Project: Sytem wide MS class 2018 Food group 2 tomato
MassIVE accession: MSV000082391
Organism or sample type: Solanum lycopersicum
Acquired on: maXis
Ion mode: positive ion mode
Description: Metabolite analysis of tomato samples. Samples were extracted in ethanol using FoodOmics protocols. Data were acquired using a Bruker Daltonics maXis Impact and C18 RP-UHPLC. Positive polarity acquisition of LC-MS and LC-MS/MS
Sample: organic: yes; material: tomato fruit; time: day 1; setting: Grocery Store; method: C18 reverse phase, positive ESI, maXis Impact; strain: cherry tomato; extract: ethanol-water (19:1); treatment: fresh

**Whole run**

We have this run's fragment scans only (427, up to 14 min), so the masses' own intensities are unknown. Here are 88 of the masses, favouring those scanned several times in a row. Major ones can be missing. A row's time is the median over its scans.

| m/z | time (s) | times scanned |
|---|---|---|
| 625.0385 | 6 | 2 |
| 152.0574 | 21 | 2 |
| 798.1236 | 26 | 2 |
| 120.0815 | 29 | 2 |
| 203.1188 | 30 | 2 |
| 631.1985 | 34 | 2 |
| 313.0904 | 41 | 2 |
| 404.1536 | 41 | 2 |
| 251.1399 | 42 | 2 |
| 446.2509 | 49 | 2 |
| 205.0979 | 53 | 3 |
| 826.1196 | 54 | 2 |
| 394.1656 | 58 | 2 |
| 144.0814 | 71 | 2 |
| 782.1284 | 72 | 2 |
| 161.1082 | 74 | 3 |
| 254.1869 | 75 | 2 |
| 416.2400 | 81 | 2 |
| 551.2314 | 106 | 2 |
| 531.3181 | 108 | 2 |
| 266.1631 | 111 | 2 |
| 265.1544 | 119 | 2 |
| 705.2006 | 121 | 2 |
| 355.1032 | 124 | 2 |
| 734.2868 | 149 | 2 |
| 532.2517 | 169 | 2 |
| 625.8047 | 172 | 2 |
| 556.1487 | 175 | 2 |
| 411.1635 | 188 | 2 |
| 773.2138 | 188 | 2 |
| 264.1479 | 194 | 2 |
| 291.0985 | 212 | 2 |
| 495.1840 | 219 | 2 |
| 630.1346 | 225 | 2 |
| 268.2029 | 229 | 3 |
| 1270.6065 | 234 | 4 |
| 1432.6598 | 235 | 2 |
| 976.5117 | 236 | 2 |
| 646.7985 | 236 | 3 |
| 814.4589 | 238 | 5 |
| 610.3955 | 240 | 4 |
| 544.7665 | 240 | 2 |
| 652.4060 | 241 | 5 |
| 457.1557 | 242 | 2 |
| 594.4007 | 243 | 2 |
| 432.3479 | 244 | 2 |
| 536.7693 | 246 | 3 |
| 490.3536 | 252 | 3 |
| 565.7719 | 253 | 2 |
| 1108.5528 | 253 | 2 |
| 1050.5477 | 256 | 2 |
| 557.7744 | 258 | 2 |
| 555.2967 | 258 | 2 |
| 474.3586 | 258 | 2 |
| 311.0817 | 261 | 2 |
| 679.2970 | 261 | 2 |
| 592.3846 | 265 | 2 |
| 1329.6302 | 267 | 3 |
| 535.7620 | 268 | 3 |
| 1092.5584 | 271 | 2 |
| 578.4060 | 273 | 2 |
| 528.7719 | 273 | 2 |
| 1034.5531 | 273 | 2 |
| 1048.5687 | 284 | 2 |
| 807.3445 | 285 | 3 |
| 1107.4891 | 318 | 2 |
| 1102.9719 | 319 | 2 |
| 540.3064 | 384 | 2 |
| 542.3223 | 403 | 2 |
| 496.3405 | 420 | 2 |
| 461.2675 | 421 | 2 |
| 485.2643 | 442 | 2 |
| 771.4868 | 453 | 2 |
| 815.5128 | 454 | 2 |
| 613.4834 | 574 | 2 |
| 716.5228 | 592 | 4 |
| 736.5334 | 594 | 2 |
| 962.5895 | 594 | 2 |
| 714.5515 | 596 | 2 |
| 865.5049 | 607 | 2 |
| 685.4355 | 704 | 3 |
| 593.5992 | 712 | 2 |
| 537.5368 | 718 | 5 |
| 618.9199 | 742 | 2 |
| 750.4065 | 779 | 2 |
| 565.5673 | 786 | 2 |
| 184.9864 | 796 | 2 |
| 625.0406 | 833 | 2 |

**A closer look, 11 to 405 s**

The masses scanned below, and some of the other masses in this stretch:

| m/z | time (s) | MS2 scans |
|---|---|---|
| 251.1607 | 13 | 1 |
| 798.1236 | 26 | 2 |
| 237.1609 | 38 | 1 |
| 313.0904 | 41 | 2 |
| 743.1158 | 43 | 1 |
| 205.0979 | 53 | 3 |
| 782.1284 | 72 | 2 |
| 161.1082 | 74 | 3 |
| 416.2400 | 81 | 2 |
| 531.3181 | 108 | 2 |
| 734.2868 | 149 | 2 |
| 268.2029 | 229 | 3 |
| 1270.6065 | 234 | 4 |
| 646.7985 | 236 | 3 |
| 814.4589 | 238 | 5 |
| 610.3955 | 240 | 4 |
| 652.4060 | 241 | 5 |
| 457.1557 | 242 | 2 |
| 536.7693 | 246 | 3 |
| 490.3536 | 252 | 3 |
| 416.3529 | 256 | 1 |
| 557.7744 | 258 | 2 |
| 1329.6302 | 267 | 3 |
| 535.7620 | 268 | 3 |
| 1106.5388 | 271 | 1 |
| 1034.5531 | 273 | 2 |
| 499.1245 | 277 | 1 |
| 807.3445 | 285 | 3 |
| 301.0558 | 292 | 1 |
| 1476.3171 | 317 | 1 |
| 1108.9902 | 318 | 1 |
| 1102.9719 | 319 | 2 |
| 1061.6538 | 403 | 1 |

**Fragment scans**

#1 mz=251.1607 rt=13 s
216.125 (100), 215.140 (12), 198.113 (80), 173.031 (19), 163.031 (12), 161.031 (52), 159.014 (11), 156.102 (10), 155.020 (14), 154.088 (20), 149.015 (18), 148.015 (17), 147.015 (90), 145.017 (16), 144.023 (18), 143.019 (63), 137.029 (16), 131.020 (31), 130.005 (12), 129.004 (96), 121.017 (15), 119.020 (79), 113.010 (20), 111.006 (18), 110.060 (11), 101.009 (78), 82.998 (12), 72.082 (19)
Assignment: The ion is C10H23N2O5+. A better scan would help confirm this. Much of the strong signal is not assigned to this ion.

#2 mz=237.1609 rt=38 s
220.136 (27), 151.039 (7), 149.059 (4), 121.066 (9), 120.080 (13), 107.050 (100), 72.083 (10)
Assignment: [M+H]+ of C13H20N2O2, probably N-(4-aminobutyl)-3-(4-hydroxyphenyl)propanimidic acid, NCCCCNC(=O)CCc1ccc(O)cc1.
Annotated peaks: 220.136: C13H18NO2+ (loss of NH3); 121.066: C8H9O+; 120.080: C8H10N+; 107.050: C7H7O+ hydroxybenzyl
Ranked candidates for C13H20N2O2 [M+H]+: N-(4-aminobutyl)-3-(4-hydroxyphenyl)propanimidic acid, NCCCCNC(=O)CCc1ccc(O)cc1 0.74; none of these 0.26

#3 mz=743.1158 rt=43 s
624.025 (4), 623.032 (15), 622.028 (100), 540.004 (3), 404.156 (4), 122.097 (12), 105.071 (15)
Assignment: Small ions: 122.097 C8H12N+, 105.071 C8H9+.

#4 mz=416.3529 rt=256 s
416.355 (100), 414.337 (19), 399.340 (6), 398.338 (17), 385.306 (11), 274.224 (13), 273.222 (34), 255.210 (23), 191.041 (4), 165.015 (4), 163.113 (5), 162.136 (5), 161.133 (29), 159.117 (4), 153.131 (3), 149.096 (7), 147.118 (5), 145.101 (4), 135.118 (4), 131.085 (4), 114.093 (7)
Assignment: [M+H]+ of C27H45NO2, probably Tomatidine, CC1CCC2(NC1)OC1CC3C4CCC5CC(O)CCC5(C)C4CCC3(C)C1C2C.

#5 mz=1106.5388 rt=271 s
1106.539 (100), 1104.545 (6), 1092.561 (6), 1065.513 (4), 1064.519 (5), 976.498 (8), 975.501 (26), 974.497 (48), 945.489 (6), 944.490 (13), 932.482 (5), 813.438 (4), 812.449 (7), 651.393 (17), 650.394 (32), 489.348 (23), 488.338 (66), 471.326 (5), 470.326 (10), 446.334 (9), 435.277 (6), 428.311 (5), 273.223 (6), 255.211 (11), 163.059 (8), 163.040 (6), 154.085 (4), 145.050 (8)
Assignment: Tentative composition C52H84NO24+. Class: Steroids and steroid derivatives.
Annotated peaks: 1106.539: precursor; 1065.513: C50H81O24+ (loss of C2H3N); 974.497: C47H76NO20+; 944.490: C46H74NO19+; 813.438: C34H69O21+; 651.393: C39H55O8+; 650.394: C35H56NO10+; 489.348: C29H47NO5+•; 488.338: C29H46NO5+; 471.326: C33H43O2+; 470.326: C26H46O7+•; 435.277: C25H39O6+; 273.223: C19H29O+; 255.211: C19H27+; 163.040: C9H7O3+; 145.050: C6H9O4+

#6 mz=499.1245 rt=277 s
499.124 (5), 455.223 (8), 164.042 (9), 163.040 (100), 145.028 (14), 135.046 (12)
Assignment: Tentatively Isochlorogenic acid A, O=C(C=Cc1ccc(O)c(O)c1)OC1CC(O)(C(=O)O)CC(OC(=O)C=Cc2ccc(O)c(O)c2)C1O or a related isomer (C25H24O12, [M+H-H2O]+). Another ion of the same compound would help confirm this.
Annotated peaks: 499.124: precursor; 163.040: C9H7O3+

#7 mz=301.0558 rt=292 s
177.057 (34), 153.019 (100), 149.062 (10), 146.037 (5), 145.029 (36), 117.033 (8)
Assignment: Ranked ion formulas (unconfirmed): C10H13ClF3N2O3+ 0.31.

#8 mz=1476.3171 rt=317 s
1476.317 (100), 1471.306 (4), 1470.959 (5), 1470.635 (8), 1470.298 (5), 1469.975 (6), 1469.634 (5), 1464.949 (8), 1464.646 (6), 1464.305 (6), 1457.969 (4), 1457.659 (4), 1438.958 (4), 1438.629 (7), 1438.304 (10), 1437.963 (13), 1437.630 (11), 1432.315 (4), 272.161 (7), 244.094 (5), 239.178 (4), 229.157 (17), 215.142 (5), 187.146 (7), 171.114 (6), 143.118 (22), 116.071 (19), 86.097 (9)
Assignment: Small ions: 116.071 C5H10NO2+, 86.097 C5H12N+. Commonly read as 86.097 (leucine or isoleucine immonium), though other structures fit.

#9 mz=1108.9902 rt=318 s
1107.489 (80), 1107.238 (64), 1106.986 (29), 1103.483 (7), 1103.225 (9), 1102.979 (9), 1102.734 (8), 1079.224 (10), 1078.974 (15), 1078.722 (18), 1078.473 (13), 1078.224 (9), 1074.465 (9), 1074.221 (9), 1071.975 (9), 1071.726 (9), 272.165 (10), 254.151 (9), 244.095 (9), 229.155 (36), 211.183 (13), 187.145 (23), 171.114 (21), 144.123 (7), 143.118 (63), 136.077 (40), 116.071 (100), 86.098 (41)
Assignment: Small ions: 136.077 C8H10NO+, 116.071 C5H10NO2+, 86.098 C5H12N+. Commonly read as 136.077 (tyrosine immonium), 86.098 (leucine or isoleucine immonium), though other structures fit.

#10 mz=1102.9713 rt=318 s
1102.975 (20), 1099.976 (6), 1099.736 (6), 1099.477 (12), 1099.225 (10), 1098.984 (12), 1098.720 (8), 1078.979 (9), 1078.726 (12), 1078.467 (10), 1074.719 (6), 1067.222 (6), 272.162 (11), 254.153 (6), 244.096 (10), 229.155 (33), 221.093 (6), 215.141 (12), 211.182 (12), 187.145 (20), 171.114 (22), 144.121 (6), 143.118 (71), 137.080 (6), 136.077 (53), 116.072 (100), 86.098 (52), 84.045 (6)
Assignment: Small ions: 136.077 C8H10NO+, 116.072 C5H10NO2+, 86.098 C5H12N+, 84.045 C4H6NO+. Commonly read as 136.077 (tyrosine immonium), 86.098 (leucine or isoleucine immonium), though other structures fit.

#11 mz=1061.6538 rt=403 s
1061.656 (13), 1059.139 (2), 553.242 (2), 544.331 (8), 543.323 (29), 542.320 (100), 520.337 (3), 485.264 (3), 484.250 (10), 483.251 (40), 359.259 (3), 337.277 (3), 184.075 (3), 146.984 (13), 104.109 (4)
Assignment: Tentative composition C52H100N2NaO14P2+. Much of the strong signal is not assigned to this ion.

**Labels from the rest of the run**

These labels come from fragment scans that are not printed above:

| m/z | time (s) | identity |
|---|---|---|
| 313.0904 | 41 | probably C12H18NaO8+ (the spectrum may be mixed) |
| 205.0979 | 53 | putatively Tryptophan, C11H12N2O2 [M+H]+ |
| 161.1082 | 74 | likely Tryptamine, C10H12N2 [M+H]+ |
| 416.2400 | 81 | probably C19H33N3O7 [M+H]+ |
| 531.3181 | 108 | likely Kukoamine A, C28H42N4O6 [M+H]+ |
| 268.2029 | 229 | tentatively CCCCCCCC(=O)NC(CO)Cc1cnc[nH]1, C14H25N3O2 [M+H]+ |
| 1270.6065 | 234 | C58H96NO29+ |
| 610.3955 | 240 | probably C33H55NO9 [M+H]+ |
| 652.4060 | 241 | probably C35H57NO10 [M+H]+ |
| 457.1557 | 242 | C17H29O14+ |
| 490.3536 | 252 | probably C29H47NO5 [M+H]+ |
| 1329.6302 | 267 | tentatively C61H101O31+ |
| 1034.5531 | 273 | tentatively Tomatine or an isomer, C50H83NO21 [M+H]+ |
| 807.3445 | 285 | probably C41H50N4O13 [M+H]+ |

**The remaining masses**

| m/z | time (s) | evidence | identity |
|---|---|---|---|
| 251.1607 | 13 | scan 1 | probably C10H23N2O5+ (the spectrum may be mixed) |
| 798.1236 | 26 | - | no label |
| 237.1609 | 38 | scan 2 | likely N-(4-aminobutyl)-3-(4-hydroxyphenyl)propanimidic acid, C13H20N2O2 [M+H]+ |
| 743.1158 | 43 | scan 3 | no label |
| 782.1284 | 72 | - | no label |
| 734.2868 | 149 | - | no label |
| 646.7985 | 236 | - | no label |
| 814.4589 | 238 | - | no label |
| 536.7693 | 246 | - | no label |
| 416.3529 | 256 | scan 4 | likely Tomatidine, C27H45NO2 [M+H]+ |
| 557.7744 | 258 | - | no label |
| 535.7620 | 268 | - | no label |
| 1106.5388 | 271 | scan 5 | tentatively C52H84NO24+ |
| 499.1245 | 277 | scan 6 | tentatively Isochlorogenic acid A or an isomer, C25H24O12 [M+H-H2O]+ |
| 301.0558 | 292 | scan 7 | no label |
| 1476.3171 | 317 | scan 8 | no label |
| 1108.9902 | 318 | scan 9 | no label |
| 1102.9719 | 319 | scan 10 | no label |
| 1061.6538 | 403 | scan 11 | tentatively C52H100N2NaO14P2+ (the spectrum may be mixed) |